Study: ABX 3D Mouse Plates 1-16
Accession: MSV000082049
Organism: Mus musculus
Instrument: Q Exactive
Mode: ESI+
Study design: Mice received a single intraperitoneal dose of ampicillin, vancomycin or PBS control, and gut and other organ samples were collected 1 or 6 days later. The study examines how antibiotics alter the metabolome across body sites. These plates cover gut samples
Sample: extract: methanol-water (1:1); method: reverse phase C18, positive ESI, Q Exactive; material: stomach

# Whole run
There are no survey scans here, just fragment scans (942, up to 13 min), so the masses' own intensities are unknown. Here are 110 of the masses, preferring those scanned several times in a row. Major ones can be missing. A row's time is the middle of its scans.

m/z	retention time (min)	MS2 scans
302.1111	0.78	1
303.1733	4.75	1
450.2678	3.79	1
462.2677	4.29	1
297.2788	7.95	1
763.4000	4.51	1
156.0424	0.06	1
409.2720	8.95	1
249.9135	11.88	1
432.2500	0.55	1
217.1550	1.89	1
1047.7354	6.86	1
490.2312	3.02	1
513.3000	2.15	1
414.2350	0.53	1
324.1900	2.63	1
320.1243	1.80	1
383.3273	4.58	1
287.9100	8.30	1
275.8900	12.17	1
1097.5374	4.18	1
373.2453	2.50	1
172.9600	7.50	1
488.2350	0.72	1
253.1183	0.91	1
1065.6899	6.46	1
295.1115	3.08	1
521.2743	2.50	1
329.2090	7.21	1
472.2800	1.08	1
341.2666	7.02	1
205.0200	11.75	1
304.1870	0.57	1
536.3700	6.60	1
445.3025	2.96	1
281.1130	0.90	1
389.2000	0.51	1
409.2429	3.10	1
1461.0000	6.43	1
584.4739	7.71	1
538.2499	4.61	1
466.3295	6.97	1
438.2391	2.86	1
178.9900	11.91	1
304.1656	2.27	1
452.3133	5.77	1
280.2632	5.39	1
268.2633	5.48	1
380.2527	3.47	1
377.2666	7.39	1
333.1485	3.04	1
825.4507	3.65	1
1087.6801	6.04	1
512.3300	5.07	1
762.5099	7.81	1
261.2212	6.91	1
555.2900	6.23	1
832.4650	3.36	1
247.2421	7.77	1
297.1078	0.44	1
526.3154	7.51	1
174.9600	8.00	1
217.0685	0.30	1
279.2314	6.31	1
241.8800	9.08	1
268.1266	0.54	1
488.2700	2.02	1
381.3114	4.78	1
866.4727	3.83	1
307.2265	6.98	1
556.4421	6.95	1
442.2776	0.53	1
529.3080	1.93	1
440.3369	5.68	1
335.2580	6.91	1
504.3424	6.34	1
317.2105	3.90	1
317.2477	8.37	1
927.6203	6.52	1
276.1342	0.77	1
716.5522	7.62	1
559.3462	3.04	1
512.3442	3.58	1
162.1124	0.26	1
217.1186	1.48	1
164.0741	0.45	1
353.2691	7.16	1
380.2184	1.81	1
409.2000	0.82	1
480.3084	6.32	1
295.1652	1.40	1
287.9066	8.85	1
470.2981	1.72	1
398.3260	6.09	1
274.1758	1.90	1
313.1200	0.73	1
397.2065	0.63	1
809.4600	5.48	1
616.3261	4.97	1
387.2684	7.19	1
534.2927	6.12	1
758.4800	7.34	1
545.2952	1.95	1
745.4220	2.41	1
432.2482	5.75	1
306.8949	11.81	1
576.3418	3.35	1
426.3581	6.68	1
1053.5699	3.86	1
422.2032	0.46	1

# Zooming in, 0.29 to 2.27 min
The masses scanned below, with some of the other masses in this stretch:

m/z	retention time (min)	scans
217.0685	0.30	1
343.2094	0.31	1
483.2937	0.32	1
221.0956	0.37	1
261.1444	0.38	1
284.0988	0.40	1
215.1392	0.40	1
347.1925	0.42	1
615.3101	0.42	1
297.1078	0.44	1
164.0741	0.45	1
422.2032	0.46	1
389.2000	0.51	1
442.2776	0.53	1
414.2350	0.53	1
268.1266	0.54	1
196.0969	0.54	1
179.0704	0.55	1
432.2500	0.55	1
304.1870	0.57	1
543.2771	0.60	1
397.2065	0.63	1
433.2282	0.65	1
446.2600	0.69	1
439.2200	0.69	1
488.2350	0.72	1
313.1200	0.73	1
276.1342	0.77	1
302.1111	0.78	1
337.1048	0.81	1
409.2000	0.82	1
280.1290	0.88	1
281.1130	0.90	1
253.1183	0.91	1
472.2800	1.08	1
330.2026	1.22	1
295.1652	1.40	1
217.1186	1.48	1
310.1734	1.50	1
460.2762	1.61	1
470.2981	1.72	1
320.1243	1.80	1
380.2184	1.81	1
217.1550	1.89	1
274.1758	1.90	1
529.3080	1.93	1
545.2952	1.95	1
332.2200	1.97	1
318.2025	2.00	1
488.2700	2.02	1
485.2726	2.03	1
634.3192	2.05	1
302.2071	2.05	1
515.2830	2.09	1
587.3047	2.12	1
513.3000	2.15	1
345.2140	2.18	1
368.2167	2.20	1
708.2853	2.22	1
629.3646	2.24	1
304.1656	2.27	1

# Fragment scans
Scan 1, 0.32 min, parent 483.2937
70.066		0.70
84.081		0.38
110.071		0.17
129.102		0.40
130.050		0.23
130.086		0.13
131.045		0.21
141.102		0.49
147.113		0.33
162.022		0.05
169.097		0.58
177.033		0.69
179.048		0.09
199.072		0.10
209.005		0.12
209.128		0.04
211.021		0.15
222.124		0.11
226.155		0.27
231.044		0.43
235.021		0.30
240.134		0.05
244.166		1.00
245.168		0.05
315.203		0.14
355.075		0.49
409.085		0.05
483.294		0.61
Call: Ion C22H39N6O6+, likely [M+H]+ of C22H38N6O6; structure open. Confidence 0.96. Class: Polypeptides.
Candidates for C22H38N6O6 [M+H]+, with the chance of each:
- CC(N)C(=O)N1CCCC1C(=O)NC(C)C(=O)N1CCCC1C(=O)NC(CCCCN)C(=O)O (in silico) 0.22
- other 0.78
Assigned peaks:
- 483.294: precursor
- 315.203: C14H27N4O4+
- 244.166: C11H22N3O3+
- 240.134: C11H18N3O3+
- 226.155: C11H20N3O2+
- 222.124: C11H16N3O2+
- 209.128: C11H17N2O2+
- 199.072: C8H11N2O4+
- 169.097: C8H13N2O2+
- 147.113: C6H15N2O2+
- 141.102: C7H13N2O+
- 131.045: C4H7N2O3+
- 130.086: C6H12NO2+
- 130.050: C5H8NO3+
- 129.102: C6H13N2O+
- 110.071: C5H8N3+
- 84.081: C5H10N+
- 70.066: C4H8N+

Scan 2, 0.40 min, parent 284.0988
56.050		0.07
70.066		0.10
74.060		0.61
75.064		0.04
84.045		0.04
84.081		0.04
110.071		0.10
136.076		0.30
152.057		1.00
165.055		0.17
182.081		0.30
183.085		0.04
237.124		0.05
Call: Ion C10H14N5O5+, likely [M+H]+ of C10H13N5O5; structure open. Confidence 0.82. Class: Purine nucleosides.
Candidates for C10H13N5O5 [M+H]+, with the chance of each:
- Guanosine, Nc1nc2c(ncn2C2OC(CO)C(O)C2O)c(=O)[nH]1 0.12
- Crotonoside, Nc1nc(O)nc2c1ncn2C1OC(CO)C(O)C1O 0.03
- other 0.85
Assigned peaks:
- 152.057: C5H6N5O+
- 136.076: C8H10NO+
- 110.071: C5H8N3+
- 84.081: C5H10N+
- 84.045: C4H6NO+
- 74.060: C3H8NO+
- 70.066: C4H8N+
- 56.050: C3H6N+

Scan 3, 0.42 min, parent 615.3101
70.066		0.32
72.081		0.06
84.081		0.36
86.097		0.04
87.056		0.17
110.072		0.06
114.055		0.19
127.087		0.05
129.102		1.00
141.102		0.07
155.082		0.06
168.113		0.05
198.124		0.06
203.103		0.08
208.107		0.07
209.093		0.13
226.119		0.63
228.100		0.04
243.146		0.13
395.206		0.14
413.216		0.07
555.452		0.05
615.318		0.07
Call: Ion C25H43N8O10+, likely [M+H]+ of C25H42N8O10; structure open. Confidence 0.96.
Assigned peaks:
- 615.318: precursor
- 243.146: C10H19N4O3+
- 228.100: C10H10N7+
- 226.119: C10H16N3O3+
- 209.093: C10H13N2O3+
- 203.103: C8H15N2O4+
- 198.124: C9H16N3O2+
- 168.113: C8H14N3O+
- 155.082: C7H11N2O2+
- 141.102: C7H13N2O+
- 129.102: C6H13N2O+
- 127.087: C6H11N2O+
- 114.055: C5H8NO2+
- 110.072: C5H8N3+
- 87.056: C3H7N2O+
- 86.097: C5H12N+
- 84.081: C5H10N+
- 72.081: C4H10N+
- 70.066: C4H8N+

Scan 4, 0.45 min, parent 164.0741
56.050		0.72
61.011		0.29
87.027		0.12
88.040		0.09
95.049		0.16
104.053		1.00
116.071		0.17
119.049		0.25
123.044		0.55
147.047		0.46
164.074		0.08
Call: Composition C6H14NO2S+; not identified further. Confidence 1.00. Class: Carboxylic acids and derivatives.
Assigned peaks:
- 164.074: precursor
- 147.047: C6H11O2S+ (NH3 lost)
- 116.071: C5H10NO2+ (CH4S lost)
- 104.053: C4H10NS+ (C2H4O2 lost)
- 95.049: C6H7O+
- 88.040: C3H6NO2+ (C3H8S lost)
- 87.027: C4H7S+ (C2H7NO2 lost)
- 61.011: C2H5S+
- 56.050: C3H6N+

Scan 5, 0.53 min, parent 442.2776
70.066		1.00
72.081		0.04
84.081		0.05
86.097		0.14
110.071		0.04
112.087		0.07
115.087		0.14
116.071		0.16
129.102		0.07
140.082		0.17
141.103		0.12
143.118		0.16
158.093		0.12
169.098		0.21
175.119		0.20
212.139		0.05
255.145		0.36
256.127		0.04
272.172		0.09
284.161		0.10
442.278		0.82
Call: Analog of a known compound (CCC(C)C(N)C(=O)N1CCCC1C(=O)NC(CCCN=C(N)N)C(=O)O); mass difference +57.0215, +C2H3NO. (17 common, 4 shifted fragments) That gives C19H35N7O5 ([M+H]+). Treat the relationship as a lead only.
Assigned peaks:
- 442.278: precursor
- 272.172: C11H22N5O3+
- 255.145: C11H19N4O3+
- 212.139: C10H18N3O2+
- 175.119: C6H15N4O2+
- 169.098: C8H13N2O2+
- 158.093: C6H12N3O2+
- 143.118: C7H15N2O+
- 141.103: C7H13N2O+
- 140.082: C6H10N3O+
- 129.102: C6H13N2O+
- 116.071: C5H10NO2+
- 115.087: C5H11N2O+
- 112.087: C5H10N3+
- 110.071: C5H8N3+
- 86.097: C5H12N+
- 84.081: C5H10N+
- 72.081: C4H10N+
- 70.066: C4H8N+

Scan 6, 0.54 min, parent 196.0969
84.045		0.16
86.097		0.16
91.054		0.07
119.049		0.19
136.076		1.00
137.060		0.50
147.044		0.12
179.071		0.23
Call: C10H13NO3, [M+H]+: Tyrosine methyl ester or an isomer (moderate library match). COC(=O)C(N)Cc1ccc(O)cc1.
Assigned peaks:
- 179.071: C10H11O3+ (NH3 lost)
- 147.044: C9H7O2+
- 137.060: C8H9O2+ (C2H5NO lost)
- 136.076: C8H10NO+ (C2H4O2 lost)
- 119.049: C8H7O+ (C2H7NO2 lost)
- 91.054: C7H7+

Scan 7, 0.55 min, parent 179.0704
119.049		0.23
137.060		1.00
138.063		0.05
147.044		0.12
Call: Appears at about the same time as scan 6, and the two masses fit one molecule, C10H13NO3, as [M+H]+ there and [M+H-NH3]+ here. So this ion is probably C10H11O3+.
Assigned peaks:
- 147.044: C9H7O2+ (CH4O lost)
- 137.060: C8H9O2+ (C2H2O lost)
- 119.049: C8H7O+ (C2H4O2 lost)

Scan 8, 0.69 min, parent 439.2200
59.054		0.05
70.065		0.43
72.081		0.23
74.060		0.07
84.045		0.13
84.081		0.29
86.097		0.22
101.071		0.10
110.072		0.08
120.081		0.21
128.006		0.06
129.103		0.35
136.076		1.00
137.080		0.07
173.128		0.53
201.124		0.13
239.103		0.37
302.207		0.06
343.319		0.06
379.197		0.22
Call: Ion C20H31N4O7+, likely [M+H]+ of C20H30N4O7; structure open. Confidence 0.96.
Candidates for C20H30N4O7 [M+H]+, with the chance of each:
- CC(C)CC(N)C(=O)NC(CO)C(=O)NC(Cc1ccc(O)cc1)C(=O)NCC(=O)O (in silico) 0.14
- other 0.86
Assigned peaks:
- 379.197: C18H27N4O5+ (C2H4O2 lost)
- 302.207: C14H28N3O4+
- 239.103: C11H15N2O4+
- 201.124: C9H17N2O3+
- 173.128: C8H17N2O2+
- 136.076: C8H10NO+
- 129.103: C6H13N2O+
- 120.081: C8H10N+
- 110.072: C5H8N3+
- 101.071: C4H9N2O+
- 86.097: C5H12N+
- 84.081: C5H10N+
- 84.045: C4H6NO+
- 74.060: C3H8NO+
- 72.081: C4H10N+
- 70.065: C4H8N+

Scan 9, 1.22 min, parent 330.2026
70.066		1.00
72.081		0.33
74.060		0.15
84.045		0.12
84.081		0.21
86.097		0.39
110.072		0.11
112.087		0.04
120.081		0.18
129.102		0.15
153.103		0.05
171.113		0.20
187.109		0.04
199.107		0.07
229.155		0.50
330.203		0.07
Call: Ion C15H28N3O5+, likely [M+H]+ of C15H27N3O5; structure open. Confidence 0.92.
Candidates for C15H27N3O5 [M+H]+, with the chance of each:
- Thr-Pro-Ile, CCC(C)C(NC(=O)C1CCCN1C(=O)C(N)C(C)O)C(=O)O 0.16
- Thr-Pro-Leu, CC(C)CC(NC(=O)C1CCCN1C(=O)C(N)C(C)O)C(=O)O 0.04
- other 0.80
Assigned peaks:
- 330.203: precursor
- 229.155: C11H21N2O3+
- 199.107: C9H15N2O3+
- 171.113: C8H15N2O2+
- 153.103: C8H13N2O+
- 129.102: C6H13N2O+
- 120.081: C8H10N+
- 112.087: C5H10N3+
- 110.072: C5H8N3+
- 86.097: C5H12N+
- 84.081: C5H10N+
- 84.045: C4H6NO+
- 74.060: C3H8NO+
- 72.081: C4H10N+
- 70.066: C4H8N+

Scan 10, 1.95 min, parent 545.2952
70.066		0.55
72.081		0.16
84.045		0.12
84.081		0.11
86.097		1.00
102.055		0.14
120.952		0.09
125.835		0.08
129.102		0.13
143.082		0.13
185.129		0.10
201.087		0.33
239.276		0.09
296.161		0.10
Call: Ion formula probably C23H41N6O9+. This scan alone may not settle the call. Confidence 0.76.
Assigned peaks:
- 296.161: C14H22N3O4+
- 201.087: C8H13N2O4+
- 185.129: C9H17N2O2+
- 143.082: C6H11N2O2+
- 129.102: C6H13N2O+
- 102.055: C4H8NO2+
- 86.097: C5H12N+
- 84.081: C5H10N+
- 84.045: C4H6NO+
- 72.081: C4H10N+
- 70.066: C4H8N+

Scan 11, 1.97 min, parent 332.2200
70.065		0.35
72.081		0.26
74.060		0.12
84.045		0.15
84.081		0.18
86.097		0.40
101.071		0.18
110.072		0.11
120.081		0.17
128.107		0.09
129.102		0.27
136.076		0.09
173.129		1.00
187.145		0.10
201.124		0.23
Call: Ion C15H30N3O5+, likely [M+H]+ of C15H29N3O5; structure open. Confidence 0.97.
Assigned peaks:
- 201.124: C9H17N2O3+
- 187.145: C9H19N2O2+
- 173.129: C8H17N2O2+
- 136.076: C8H10NO+
- 129.102: C6H13N2O+
- 128.107: C7H14NO+
- 120.081: C8H10N+
- 110.072: C5H8N3+
- 101.071: C4H9N2O+
- 86.097: C5H12N+
- 84.081: C5H10N+
- 84.045: C4H6NO+
- 74.060: C3H8NO+
- 72.081: C4H10N+
- 70.065: C4H8N+

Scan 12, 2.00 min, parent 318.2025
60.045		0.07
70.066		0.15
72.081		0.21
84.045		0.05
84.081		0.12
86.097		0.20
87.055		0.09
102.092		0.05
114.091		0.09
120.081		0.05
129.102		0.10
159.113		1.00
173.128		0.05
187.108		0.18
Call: Ion C14H28N3O5+, likely [M+H]+ of C14H27N3O5; structure open. Confidence 0.96. Class: Carboxylic acids and derivatives.
Candidates for C14H27N3O5 [M+H]+, with the chance of each:
- Ser-Val-Ile, CCC(C)C(NC(=O)C(NC(=O)C(N)CO)C(C)C)C(=O)O 0.20
- Ser-Val-Leu, CC(C)CC(NC(=O)C(NC(=O)C(N)CO)C(C)C)C(=O)O 0.15
- Ser-Leu-Val, CC(C)CC(NC(=O)C(N)CO)C(=O)NC(C(=O)O)C(C)C 0.07
- other 0.58
Assigned peaks:
- 187.108: C8H15N2O3+
- 173.128: C8H17N2O2+
- 159.113: C7H15N2O2+
- 129.102: C6H13N2O+
- 120.081: C8H10N+
- 114.091: C6H12NO+
- 102.092: C5H12NO+
- 87.055: C3H7N2O+
- 86.097: C5H12N+
- 84.081: C5H10N+
- 84.045: C4H6NO+
- 72.081: C4H10N+
- 70.066: C4H8N+
- 60.045: C2H6NO+

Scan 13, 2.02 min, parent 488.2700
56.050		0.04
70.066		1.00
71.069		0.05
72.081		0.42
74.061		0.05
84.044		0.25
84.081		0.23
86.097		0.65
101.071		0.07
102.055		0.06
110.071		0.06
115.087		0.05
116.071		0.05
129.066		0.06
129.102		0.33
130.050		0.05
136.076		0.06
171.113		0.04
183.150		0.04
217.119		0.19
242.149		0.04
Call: Ion formula probably C21H38N5O8+. Confidence 0.59.
Assigned peaks:
- 217.119: C9H17N2O4+
- 183.150: C10H19N2O+
- 171.113: C8H15N2O2+
- 136.076: C8H10NO+
- 130.050: C5H8NO3+
- 129.102: C6H13N2O+
- 129.066: C5H9N2O2+
- 116.071: C5H10NO2+
- 115.087: C5H11N2O+
- 110.071: C5H8N3+
- 102.055: C4H8NO2+
- 101.071: C4H9N2O+
- 86.097: C5H12N+
- 84.081: C5H10N+
- 84.044: C4H6NO+
- 74.061: C3H8NO+
- 72.081: C4H10N+
- 70.066: C4H8N+
- 56.050: C3H6N+

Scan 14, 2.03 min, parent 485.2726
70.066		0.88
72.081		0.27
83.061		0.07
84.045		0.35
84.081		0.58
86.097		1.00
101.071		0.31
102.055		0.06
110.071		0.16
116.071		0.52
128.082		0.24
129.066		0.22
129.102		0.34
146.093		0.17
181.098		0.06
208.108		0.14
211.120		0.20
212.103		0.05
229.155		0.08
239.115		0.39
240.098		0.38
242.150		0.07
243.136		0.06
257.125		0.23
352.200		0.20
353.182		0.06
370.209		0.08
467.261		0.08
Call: Ion C21H37N6O7+, likely [M+H]+ of C21H36N6O7; structure open. Confidence 0.82.
Assigned peaks:
- 467.261: C21H35N6O6+ (H2O lost)
- 370.209: C16H28N5O5+
- 353.182: C16H25N4O5+
- 257.125: C10H17N4O4+
- 243.136: C12H15N6+
- 242.150: C11H20N3O3+
- 240.098: C10H14N3O4+
- 239.115: C10H15N4O3+
- 229.155: C11H21N2O3+
- 212.103: C9H14N3O3+
- 211.120: C9H15N4O2+
- 208.108: C10H14N3O2+
- 181.098: C9H13N2O2+
- 146.093: C5H12N3O2+
- 129.102: C6H13N2O+
- 129.066: C5H9N2O2+
- 128.082: C5H10N3O+
- 116.071: C5H10NO2+
- 110.071: C5H8N3+
- 102.055: C4H8NO2+
- 101.071: C4H9N2O+
- 86.097: C5H12N+
- 84.081: C5H10N+
- 84.045: C4H6NO+
- 83.061: C4H7N2+
- 72.081: C4H10N+
- 70.066: C4H8N+

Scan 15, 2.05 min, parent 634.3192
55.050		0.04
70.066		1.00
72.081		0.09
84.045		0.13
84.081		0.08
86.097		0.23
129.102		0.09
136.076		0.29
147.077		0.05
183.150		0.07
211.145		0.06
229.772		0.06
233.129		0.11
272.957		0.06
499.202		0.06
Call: Ion C29H44N7O9+, likely [M+H]+ of C29H43N7O9; structure open. This scan alone may not settle the call. Confidence 0.81.
Candidates for C29H43N7O9 [M+H]+, with the chance of each:
- CC(NC(=O)C(C)NC(=O)C1CCCN1C(=O)C(CC(N)=O)NC(=O)C(N)C(C)C)C(=O)NC(Cc1ccc(O)cc1)C(=O)O (in silico) 0.14
- other 0.86
Assigned peaks:
- 233.129: C13H17N2O2+
- 211.145: C11H19N2O2+
- 183.150: C10H19N2O+
- 147.077: C5H11N2O3+
- 136.076: C8H10NO+
- 129.102: C6H13N2O+
- 86.097: C5H12N+
- 84.081: C5H10N+
- 84.045: C4H6NO+
- 72.081: C4H10N+
- 70.066: C4H8N+

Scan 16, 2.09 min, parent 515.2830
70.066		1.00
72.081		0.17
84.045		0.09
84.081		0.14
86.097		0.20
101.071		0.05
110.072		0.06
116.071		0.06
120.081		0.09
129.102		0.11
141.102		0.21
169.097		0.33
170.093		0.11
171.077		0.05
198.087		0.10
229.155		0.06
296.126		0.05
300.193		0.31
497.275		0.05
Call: Ion formula probably C22H39N6O8+. Another ion of the same compound would help confirm this. Confidence 0.56.
Assigned peaks:
- 300.193: C14H26N3O4+
- 229.155: C11H21N2O3+
- 198.087: C8H12N3O3+
- 171.077: C7H11N2O3+
- 170.093: C7H12N3O2+
- 169.097: C8H13N2O2+
- 141.102: C7H13N2O+
- 129.102: C6H13N2O+
- 120.081: C8H10N+
- 116.071: C5H10NO2+
- 110.072: C5H8N3+
- 101.071: C4H9N2O+
- 86.097: C5H12N+
- 84.081: C5H10N+
- 84.045: C4H6NO+
- 72.081: C4H10N+
- 70.066: C4H8N+

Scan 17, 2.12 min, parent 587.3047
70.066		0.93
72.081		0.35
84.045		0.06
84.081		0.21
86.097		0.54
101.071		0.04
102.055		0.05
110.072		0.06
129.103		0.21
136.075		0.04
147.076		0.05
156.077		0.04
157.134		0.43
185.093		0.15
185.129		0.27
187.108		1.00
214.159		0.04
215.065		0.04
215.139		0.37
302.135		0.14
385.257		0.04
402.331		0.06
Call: Ion C25H43N6O10+, likely [M+H]+ of C25H42N6O10; structure open. This scan alone may not settle the call. Confidence 0.75.
Assigned peaks:
- 385.257: C17H33N6O4+
- 302.135: C12H20N3O6+
- 215.139: C10H19N2O3+
- 214.159: C15H20N+
- 187.108: C8H15N2O3+
- 185.129: C9H17N2O2+
- 185.093: C8H13N2O3+
- 157.134: C8H17N2O+
- 156.077: C6H10N3O2+
- 147.076: C5H11N2O3+
- 136.075: C8H10NO+
- 129.103: C6H13N2O+
- 110.072: C5H8N3+
- 102.055: C4H8NO2+
- 101.071: C4H9N2O+
- 86.097: C5H12N+
- 84.081: C5H10N+
- 84.045: C4H6NO+
- 72.081: C4H10N+
- 70.066: C4H8N+

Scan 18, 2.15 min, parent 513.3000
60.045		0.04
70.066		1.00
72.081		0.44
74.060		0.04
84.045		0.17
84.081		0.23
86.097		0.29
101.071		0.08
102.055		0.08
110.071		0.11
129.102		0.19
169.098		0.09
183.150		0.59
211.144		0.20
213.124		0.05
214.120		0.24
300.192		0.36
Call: Low-mass fragments fit 169.098 C8H13N2O2+, 129.102 C6H13N2O+, 110.071 C5H8N3+, 102.055 C4H8NO2+, 101.071 C4H9N2O+, 86.097 C5H12N+, 84.081 C5H10N+, 84.045 C4H6NO+, 72.081 C4H10N+, 70.066 C4H8N+. Formula candidates: C26H45N2O6S+, score 0.27.

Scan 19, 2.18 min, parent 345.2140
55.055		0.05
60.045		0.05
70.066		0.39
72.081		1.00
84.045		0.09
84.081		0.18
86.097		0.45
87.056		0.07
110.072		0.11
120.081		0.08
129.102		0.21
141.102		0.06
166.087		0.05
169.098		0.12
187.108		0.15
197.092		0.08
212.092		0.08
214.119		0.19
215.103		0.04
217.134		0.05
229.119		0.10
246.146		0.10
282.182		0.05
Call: Ion C15H29N4O5+, likely [M+H]+ of C15H28N4O5; structure open. Confidence 0.96. Class: Polypeptides.
Candidates for C15H28N4O5 [M+H]+, with the chance of each:
- Val-Asn-Ile, CCC(C)C(NC(=O)C(CC(N)=O)NC(=O)C(N)C(C)C)C(=O)O 0.15
- other 0.85
Assigned peaks:
- 282.182: C14H24N3O3+ (CH5NO2 lost)
- 246.146: C10H20N3O4+ (C5H9NO lost)
- 229.119: C10H17N2O4+
- 217.134: C13H17N2O+
- 215.103: C9H15N2O4+
- 214.119: C9H16N3O3+
- 212.092: C10H14NO4+
- 197.092: C9H13N2O3+
- 187.108: C8H15N2O3+
- 169.098: C8H13N2O2+
- 166.087: C9H12NO2+
- 141.102: C7H13N2O+
- 129.102: C6H13N2O+
- 120.081: C8H10N+
- 110.072: C5H8N3+
- 87.056: C3H7N2O+
- 86.097: C5H12N+
- 84.081: C5H10N+
- 84.045: C4H6NO+
- 72.081: C4H10N+
- 70.066: C4H8N+
- 60.045: C2H6NO+
- 55.055: C4H7+

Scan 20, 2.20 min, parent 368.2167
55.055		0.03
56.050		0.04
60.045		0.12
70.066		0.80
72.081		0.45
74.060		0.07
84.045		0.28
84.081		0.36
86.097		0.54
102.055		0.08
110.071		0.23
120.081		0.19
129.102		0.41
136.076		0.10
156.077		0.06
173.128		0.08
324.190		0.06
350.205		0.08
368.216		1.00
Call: Low-mass fragments fit 173.128 C8H17N2O2+, 156.077 C6H10N3O2+, 136.076 C8H10NO+, 129.102 C6H13N2O+, 120.081 C8H10N+, 110.071 C5H8N3+, 102.055 C4H8NO2+, 86.097 C5H12N+, 84.081 C5H10N+, 84.045 C4H6NO+, 74.060 C3H8NO+, 72.081 C4H10N+, 70.066 C4H8N+, 60.045 C2H6NO+. Formula candidates: C18H30N3O5+, score 0.34.

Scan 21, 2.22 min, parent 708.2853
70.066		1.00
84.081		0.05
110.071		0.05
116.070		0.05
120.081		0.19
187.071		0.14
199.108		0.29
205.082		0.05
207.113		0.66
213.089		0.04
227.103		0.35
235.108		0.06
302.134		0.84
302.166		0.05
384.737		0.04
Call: Low-mass fragments fit 120.081 C8H10N+, 84.081 C5H10N+, 70.066 C4H8N+.

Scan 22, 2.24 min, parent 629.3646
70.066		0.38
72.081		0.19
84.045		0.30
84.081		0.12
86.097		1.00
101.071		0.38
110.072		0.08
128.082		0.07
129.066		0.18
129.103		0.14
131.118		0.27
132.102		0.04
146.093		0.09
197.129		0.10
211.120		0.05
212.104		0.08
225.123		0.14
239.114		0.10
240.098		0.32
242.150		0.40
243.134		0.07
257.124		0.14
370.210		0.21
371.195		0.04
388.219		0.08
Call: Ion C27H49N8O9+, likely [M+H]+ of C27H48N8O9; structure open. Confidence 0.87. Class: Polypeptides.
Assigned peaks:
- 388.219: C16H30N5O6+
- 370.210: C16H28N5O5+
- 243.134: C11H19N2O4+
- 242.150: C11H20N3O3+
- 240.098: C10H14N3O4+
- 239.114: C10H15N4O3+
- 225.123: C9H15N5O2+•
- 212.104: C9H14N3O3+
- 211.120: C9H15N4O2+
- 197.129: C10H17N2O2+
- 146.093: C5H12N3O2+
- 132.102: C6H14NO2+
- 131.118: C6H15N2O+
- 129.103: C6H13N2O+
- 129.066: C5H9N2O2+
- 128.082: C5H10N3O+
- 110.072: C5H8N3+
- 101.071: C4H9N2O+
- 86.097: C5H12N+
- 84.081: C5H10N+
- 84.045: C4H6NO+
- 72.081: C4H10N+
- 70.066: C4H8N+

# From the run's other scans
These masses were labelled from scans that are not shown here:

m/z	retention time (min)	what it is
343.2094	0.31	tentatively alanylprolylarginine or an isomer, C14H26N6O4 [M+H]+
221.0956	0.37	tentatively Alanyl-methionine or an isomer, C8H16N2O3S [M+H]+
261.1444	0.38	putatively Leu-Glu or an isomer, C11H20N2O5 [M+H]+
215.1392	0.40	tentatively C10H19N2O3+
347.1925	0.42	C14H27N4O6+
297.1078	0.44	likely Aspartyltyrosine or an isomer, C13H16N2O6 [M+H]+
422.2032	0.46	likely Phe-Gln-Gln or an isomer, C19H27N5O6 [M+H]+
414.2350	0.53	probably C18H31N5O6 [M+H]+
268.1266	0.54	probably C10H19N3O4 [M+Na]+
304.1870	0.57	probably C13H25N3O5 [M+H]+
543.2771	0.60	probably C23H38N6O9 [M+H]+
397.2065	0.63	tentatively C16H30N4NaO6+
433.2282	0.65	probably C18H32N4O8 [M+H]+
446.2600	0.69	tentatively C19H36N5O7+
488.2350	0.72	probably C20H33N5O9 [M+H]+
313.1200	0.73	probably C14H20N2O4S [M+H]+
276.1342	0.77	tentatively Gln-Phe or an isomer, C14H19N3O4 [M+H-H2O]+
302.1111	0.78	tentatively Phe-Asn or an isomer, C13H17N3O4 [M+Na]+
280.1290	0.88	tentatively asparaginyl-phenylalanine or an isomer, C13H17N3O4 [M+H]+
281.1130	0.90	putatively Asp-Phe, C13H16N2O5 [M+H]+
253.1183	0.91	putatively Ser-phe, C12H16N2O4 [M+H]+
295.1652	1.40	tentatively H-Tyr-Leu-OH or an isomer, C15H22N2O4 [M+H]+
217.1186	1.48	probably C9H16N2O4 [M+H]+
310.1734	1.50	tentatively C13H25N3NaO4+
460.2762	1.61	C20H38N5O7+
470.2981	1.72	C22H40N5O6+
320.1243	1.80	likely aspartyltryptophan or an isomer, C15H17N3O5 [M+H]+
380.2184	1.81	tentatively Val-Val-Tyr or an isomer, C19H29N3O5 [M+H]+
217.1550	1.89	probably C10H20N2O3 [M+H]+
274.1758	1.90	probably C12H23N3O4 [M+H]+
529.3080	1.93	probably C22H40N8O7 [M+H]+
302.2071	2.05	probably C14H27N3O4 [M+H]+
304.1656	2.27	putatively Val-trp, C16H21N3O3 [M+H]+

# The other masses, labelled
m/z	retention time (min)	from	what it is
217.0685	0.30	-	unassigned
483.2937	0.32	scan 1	probably C22H38N6O6 [M+H]+
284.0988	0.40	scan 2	probably C10H13N5O5 [M+H]+
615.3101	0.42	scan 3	probably C25H42N8O10 [M+H]+
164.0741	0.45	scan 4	C6H14NO2S+
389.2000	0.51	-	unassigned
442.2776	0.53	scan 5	probably C19H35N7O5 [M+H]+
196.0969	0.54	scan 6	tentatively Tyrosine methyl ester or an isomer, C10H13NO3 [M+H]+
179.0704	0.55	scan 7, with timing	probably [M+H-NH3]+ of the molecule that gives 196.0969 (tentatively Tyrosine methyl ester or an isomer)
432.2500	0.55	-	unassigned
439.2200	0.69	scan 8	probably C20H30N4O7 [M+H]+
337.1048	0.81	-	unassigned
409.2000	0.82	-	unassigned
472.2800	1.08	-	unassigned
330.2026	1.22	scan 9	probably C15H27N3O5 [M+H]+
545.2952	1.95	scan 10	tentatively C23H41N6O9+
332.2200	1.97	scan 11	probably C15H29N3O5 [M+H]+
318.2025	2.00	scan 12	probably C14H27N3O5 [M+H]+
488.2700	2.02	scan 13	tentatively C21H38N5O8+
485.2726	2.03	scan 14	probably C21H36N6O7 [M+H]+
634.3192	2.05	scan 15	probably C29H43N7O9 [M+H]+
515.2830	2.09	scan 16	tentatively C22H39N6O8+
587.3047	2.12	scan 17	probably C25H42N6O10 [M+H]+
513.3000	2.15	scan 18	unassigned
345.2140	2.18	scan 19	probably C15H28N4O5 [M+H]+
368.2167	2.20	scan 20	unassigned
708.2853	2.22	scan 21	unassigned
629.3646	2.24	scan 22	probably C27H48N8O9 [M+H]+

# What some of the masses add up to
- At 0.54 min, 2 masses probably come from one molecule, tentatively Tyrosine methyl ester or an isomer (C10H13NO3): 196.0969 [M+H]+ and 179.0704 [M+H-NH3]+.